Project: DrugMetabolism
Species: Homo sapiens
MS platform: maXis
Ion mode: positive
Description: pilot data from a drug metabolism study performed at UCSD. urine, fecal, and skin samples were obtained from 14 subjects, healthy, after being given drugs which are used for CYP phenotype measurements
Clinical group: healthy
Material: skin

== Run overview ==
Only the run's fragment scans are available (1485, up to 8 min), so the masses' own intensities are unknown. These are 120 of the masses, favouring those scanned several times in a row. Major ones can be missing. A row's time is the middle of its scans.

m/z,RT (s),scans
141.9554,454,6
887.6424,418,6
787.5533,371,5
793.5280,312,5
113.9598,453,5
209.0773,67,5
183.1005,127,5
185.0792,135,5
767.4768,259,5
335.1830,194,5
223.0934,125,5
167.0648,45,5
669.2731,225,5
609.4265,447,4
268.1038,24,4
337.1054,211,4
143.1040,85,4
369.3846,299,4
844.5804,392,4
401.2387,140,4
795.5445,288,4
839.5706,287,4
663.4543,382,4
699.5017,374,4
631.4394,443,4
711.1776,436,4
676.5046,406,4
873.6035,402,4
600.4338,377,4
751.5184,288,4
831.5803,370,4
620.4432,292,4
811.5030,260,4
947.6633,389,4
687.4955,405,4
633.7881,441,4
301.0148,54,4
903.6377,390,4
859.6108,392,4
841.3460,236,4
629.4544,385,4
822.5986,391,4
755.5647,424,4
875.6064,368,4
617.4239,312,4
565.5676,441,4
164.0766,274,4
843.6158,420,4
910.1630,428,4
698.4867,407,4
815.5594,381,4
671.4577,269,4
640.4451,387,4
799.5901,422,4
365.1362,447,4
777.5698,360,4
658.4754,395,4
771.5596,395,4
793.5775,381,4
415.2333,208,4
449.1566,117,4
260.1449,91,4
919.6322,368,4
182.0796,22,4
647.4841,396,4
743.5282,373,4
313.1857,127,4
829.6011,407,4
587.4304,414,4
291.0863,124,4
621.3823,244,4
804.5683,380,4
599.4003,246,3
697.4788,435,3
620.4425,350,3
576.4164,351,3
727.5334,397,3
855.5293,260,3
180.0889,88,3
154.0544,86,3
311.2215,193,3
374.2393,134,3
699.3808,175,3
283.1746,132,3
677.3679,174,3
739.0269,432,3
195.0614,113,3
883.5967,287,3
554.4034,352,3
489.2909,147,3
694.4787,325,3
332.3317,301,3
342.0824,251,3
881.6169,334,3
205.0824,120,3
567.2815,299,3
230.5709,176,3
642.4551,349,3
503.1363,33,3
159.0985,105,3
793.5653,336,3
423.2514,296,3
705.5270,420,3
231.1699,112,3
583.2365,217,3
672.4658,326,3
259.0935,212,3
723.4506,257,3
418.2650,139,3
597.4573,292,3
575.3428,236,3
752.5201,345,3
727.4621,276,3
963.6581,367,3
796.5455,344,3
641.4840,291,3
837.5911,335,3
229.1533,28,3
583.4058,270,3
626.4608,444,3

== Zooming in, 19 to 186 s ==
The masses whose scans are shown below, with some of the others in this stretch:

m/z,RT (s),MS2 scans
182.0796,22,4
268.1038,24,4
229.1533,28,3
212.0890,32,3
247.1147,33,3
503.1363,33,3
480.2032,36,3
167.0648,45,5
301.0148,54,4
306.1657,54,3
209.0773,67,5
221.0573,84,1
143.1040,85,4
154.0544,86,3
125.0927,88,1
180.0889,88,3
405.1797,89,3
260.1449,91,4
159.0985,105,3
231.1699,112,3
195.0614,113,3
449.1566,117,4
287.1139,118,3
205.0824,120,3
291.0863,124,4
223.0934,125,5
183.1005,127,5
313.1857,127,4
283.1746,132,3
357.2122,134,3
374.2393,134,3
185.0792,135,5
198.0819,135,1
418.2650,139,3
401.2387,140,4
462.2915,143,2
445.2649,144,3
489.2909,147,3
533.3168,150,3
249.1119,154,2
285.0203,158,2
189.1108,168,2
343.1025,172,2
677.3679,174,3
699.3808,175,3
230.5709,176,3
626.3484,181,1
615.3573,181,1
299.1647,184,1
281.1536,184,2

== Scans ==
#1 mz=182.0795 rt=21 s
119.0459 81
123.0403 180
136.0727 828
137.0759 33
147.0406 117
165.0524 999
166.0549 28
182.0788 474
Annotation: Putatively Tyrosine (C9H11NO3, [M+H]+): NC(Cc1ccc(O)cc1)C(=O)O.
Peak formulas, by exact mass:
  165.0524 = C9H9O3+ loss of NH3
  182.0788 = precursor

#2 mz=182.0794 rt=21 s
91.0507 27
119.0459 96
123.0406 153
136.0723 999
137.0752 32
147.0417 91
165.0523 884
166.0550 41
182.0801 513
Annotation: [M+H]+ of Tyrosine (C9H11NO3); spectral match. NC(Cc1ccc(O)cc1)C(=O)O.
Peak formulas, by exact mass:
  165.0523 = C9H9O3+ loss of NH3
  182.0801 = precursor

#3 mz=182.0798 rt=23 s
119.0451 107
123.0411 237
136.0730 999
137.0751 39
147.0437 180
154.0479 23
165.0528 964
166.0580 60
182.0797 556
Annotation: Neutral formula C9H11NO3 ([M+H]+); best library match Tyrosine, SMILES NC(Cc1ccc(O)cc1)C(=O)O. A positional isomer or stereoisomer could give the same spectrum.
Peak formulas, by exact mass:
  147.0437 = C9H7O2+ loss of H2O + NH3
  165.0528 = C9H9O3+ loss of NH3
  182.0797 = precursor

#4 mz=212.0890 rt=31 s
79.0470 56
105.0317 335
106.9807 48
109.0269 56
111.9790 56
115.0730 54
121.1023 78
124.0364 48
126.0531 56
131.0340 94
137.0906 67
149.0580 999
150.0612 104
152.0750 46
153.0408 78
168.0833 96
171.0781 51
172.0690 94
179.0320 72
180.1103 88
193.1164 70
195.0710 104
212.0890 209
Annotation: C8H15NNaO4+; most likely C8H15NO4 as [M+Na]+. No structure assigned. This ion alone may not settle the call. Confidence 0.90.
Peak formulas, by exact mass:
  124.0364 = C4H7NNaO2+ loss of C4H8O2
  131.0340 = C5H7O4+ loss of C3H8NNa
  149.0580 = C7H10NaO2+ loss of CH5NO2
  212.0890 = precursor

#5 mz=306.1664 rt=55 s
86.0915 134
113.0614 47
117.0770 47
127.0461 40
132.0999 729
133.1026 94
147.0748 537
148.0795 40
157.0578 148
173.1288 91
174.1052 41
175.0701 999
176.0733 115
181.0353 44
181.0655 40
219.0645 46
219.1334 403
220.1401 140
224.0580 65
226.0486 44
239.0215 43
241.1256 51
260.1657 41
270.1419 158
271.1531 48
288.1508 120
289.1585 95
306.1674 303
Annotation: C12H24N3O6+; most likely C12H23N3O6 as [M+H]+. No structure assigned. Confidence 0.96.
Peak formulas, by exact mass:
  132.0999 = C6H14NO2+
  147.0748 = C5H11N2O3+
  173.1288 = C8H17N2O2+
  175.0701 = C6H11N2O4+
  219.1334 = C9H19N2O4+ loss of C3H5NO2
  270.1419 = C12H20N3O4+ loss of 2 H2O
  306.1674 = precursor

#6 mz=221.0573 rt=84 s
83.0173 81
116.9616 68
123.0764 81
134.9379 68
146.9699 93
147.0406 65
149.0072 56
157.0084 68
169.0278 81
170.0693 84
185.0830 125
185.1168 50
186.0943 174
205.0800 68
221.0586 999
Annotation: The ion is C10H10ClN4+. A better scan would help confirm this.

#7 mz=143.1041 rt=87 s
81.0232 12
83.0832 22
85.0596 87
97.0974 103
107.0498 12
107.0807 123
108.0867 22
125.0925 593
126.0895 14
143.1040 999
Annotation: Best ion formula, uncertain: C6H16NaO2+. This ion alone may not settle the call. Confidence 0.85.
Peak formulas, by exact mass:
  125.0925 = C6H14NaO+ loss of H2O
  143.1040 = precursor

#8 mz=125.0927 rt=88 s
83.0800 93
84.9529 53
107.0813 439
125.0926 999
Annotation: Best ion formula, uncertain: C6H14NaO+. A better scan would help confirm this. Confidence 0.83.
Chance of each structure for C6H14O [M+Na]+:
  Ethyl tert-butyl ether, CCOC(C)(C)C, p=10%
  2-Hexanol, CCCCC(C)O, p=4%
  2-Ethyl-1-butanol, CCC(CC)CO, p=4%
  3-Methyl-2-pentanol, CCC(C)C(C)O, p=4%
  Pinacolyl alcohol, CC(O)C(C)(C)C, p=4%
  other, p=74%

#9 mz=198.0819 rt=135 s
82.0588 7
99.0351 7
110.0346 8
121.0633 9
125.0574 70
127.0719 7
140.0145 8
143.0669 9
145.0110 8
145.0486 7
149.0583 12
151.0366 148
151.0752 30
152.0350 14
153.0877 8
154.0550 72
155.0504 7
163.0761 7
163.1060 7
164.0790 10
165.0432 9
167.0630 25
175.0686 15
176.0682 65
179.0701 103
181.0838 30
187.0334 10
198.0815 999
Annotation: Best ion formula, uncertain: C10H13O4+. What was isolated is the M+1 isotope of that ion. Confidence 0.71.

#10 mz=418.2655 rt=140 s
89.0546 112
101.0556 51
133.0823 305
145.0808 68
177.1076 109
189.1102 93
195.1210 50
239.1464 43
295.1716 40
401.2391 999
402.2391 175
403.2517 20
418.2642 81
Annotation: The ion is C17H40NO10+. This ion alone may not settle the call. Confidence 0.93.
Peak formulas, by exact mass:
  189.1102 = C9H17O4+
  195.1210 = C8H19O5+
  239.1464 = C10H23O6+
  401.2391 = C17H37O10+ loss of NH3
  418.2642 = precursor

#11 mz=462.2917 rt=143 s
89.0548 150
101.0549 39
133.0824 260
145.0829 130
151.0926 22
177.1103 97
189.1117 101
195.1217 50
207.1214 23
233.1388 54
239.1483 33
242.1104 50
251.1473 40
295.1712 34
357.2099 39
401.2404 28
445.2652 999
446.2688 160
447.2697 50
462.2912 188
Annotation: C19H44NO11+; most likely C19H40O11 as [M+NH4]+. No structure assigned. Confidence 0.96.
Chance of each structure for C19H40O11 [M+NH4]+:
  OCCOCCOCCOCCOCCOCC(O)COCCOCCOCCO (in silico), p=6%
  OCCOCCOCCOCCOCC(O)COCCOCCOCCOCCO (in silico), p=4%
  other, p=90%
Peak formulas, by exact mass:
  189.1117 = C9H17O4+
  195.1217 = C8H19O5+
  233.1388 = C11H21O5+
  445.2652 = C19H41O11+ loss of NH3
  462.2912 = precursor

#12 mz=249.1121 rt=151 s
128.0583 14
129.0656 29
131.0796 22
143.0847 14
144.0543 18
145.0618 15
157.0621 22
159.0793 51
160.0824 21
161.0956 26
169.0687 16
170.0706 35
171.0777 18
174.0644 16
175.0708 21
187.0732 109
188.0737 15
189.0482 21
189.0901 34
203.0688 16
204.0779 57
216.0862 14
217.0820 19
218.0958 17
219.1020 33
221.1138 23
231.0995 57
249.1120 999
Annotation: The ion is C14H17O4+. Confidence 1.00.
Peak formulas, by exact mass:
  143.0847 = C11H11+
  159.0793 = C11H11O+ loss of C3H6O3
  161.0956 = C11H13O+ loss of C3H4O3
  187.0732 = C12H11O2+ loss of C2H6O2
  189.0901 = C12H13O2+ loss of C2H4O2
  203.0688 = C12H11O3+ loss of C2H6O
  219.1020 = C13H15O3+ loss of CH2O
  231.0995 = C14H15O3+ loss of H2O
  249.1120 = precursor

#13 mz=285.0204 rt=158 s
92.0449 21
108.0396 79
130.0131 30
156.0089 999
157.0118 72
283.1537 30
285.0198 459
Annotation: Best structure, with high confidence: Sulfachloropyridazine, Nc1ccc(S(=O)(=O)Nc2ccc(Cl)nn2)cc1 (C10H9ClN4O2S, [M+H]+). Confidence 0.90.
Chance of each structure for C10H9ClN4O2S [M+H]+:
  Sulfachloropyridazine, Nc1ccc(S(=O)(=O)Nc2ccc(Cl)nn2)cc1, p=90%
  Sulfaclozine, Nc1ccc(S(=O)(=O)Nc2cncc(Cl)n2)cc1, p=4%
  other, p=6%

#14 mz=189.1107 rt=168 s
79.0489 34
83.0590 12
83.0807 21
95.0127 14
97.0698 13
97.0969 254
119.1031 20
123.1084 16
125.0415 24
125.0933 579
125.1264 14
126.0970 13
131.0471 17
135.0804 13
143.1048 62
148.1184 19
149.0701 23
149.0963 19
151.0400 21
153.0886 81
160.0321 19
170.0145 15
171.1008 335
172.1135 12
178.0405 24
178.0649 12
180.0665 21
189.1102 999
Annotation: [M+H]+ of Azelaic acid (C9H16O4); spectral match. O=C(O)CCCCCCCC(=O)O A positional isomer or stereoisomer could give the same spectrum.
Peak formulas, by exact mass:
  135.0804 = C9H11O+ loss of 3 H2O
  143.1048 = C8H15O2+ loss of CH2O2
  171.1008 = C9H15O3+ loss of H2O
  189.1102 = precursor

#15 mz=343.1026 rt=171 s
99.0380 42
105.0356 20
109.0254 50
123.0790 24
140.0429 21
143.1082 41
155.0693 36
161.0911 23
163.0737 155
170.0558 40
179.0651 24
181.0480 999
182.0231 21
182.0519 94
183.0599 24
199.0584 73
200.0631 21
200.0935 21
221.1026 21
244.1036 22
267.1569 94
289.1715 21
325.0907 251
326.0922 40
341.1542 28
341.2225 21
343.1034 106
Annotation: The ion is C15H19O9+. Confidence 0.99.
Peak formulas, by exact mass:
  163.0737 = C10H11O2+
  181.0480 = C9H9O4+
  199.0584 = C9H11O5+
  325.0907 = C15H17O8+ loss of H2O
  343.1034 = precursor

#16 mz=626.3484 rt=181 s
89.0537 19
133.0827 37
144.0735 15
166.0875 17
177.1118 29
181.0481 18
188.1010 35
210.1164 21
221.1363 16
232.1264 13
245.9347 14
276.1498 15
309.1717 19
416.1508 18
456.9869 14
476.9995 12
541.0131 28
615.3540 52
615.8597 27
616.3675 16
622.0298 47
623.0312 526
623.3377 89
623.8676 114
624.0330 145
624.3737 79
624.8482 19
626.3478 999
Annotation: Best ion formula, uncertain: C32H52NO11+. A better scan would help confirm this.

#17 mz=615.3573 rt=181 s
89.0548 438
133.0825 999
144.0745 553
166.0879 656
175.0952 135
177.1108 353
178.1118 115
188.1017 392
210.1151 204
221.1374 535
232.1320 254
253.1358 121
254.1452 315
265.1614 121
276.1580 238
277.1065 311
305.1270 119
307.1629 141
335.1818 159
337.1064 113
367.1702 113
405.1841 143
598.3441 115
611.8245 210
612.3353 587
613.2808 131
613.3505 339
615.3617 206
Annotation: Best ion formula, uncertain: C34H51N2O8+. This ion alone may not settle the call.

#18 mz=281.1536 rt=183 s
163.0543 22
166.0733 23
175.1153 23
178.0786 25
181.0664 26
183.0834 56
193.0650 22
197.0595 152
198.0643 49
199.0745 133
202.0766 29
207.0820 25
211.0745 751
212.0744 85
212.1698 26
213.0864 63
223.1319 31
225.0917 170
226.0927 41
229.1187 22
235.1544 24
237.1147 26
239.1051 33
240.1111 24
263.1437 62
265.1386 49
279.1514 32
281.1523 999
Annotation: C19H21O2+; most likely C19H20O2 as [M+H]+. No structure assigned. Confidence 0.77.
Chance of each structure for C19H20O2 [M+H]+:
  Oc1ccc2cc1-c1cc(ccc1O)CCCC=CCC2 (in silico), p=7%
  Oc1ccc2cc1Oc1ccc(cc1)CCCC=CCC2, p=4%
  other, p=89%
Peak formulas, by exact mass:
  197.0595 = C13H9O2+ loss of C6H12
  199.0745 = C13H11O2+ loss of C6H10
  211.0745 = C14H11O2+ loss of C5H10
  225.0917 = C15H13O2+ loss of C4H8
  239.1051 = C16H15O2+ loss of C3H6
  263.1437 = C19H19O+ loss of H2O
  281.1523 = precursor

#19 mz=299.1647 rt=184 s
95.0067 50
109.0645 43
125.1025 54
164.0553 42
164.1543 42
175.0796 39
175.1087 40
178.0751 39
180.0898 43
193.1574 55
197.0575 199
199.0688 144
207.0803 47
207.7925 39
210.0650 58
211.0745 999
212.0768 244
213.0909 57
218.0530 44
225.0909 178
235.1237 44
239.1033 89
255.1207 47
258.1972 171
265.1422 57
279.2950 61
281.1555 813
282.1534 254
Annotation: The ion is C19H23O3+. A better scan would help confirm this.

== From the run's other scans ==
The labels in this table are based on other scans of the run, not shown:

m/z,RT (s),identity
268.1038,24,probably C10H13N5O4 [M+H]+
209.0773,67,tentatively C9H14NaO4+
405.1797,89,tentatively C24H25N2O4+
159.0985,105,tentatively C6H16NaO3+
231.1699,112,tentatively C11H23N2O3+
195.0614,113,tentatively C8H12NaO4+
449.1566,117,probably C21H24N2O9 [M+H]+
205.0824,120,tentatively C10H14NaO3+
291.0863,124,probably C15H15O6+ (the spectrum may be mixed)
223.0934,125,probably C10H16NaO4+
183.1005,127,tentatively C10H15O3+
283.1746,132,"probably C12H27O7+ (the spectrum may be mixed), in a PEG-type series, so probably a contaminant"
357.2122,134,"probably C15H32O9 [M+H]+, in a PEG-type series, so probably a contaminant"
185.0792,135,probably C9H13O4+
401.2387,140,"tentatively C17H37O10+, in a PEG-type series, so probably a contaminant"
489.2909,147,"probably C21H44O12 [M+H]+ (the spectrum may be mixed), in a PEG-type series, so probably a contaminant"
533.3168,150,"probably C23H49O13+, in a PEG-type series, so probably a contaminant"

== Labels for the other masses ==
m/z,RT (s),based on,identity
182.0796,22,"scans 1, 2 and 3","putatively Tyrosine, C9H11NO3 [M+H]+"
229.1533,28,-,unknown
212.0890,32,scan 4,probably C8H15NO4 [M+Na]+
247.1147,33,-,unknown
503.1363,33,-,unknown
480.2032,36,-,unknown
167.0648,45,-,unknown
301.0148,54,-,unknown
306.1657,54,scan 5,probably C12H23N3O6 [M+H]+
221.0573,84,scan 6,probably C10H10ClN4+
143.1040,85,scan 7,tentatively C6H16NaO2+
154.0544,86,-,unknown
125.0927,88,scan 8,tentatively C6H14NaO+
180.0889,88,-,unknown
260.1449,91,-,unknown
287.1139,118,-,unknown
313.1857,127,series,"probably an ethoxylated polymer, in a series with steps of C2H4O"
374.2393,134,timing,"probably [M+NH4]+ of the molecule that gives 357.2122 (C15H32O9), in a PEG-type series, so probably a contaminant"
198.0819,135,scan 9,perhaps an isotope peak of C10H13O4+
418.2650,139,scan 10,"probably C17H40NO10+, in a PEG-type series, so probably a contaminant"
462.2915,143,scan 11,"probably C19H40O11 [M+NH4]+, in a PEG-type series, so probably a contaminant"
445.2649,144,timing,"probably [M+H]+ of the molecule that gives 462.2915 (C19H40O11), in a PEG-type series, so probably a contaminant"
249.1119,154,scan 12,C14H17O4+
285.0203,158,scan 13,"Sulfachloropyridazine, C10H9ClN4O2S [M+H]+, often an added standard"
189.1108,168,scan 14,"putatively Azelaic acid, C9H16O4 [M+H]+"
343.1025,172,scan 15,C15H19O9+
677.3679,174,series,"probably an ethoxylated polymer, in a series with steps of C2H4O"
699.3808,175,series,"probably an ethoxylated polymer, in a series with steps of C2H4O"
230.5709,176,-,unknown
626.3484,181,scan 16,"tentatively C32H52NO11+, in a PEG-type series, so probably a contaminant"
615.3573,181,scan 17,tentatively C34H51N2O8+
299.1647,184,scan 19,probably C19H23O3+
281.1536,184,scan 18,probably C19H20O2 [M+H]+

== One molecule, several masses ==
- At 134 s, 2 masses probably come from one molecule, C15H32O9, in a PEG-type series, so probably a contaminant: 357.2122 [M+H]+ and 374.2393 [M+NH4]+.
- At 143 s, 2 masses probably come from one molecule, C19H40O11, in a PEG-type series, so probably a contaminant: 462.2915 [M+NH4]+ and 445.2649 [M+H]+.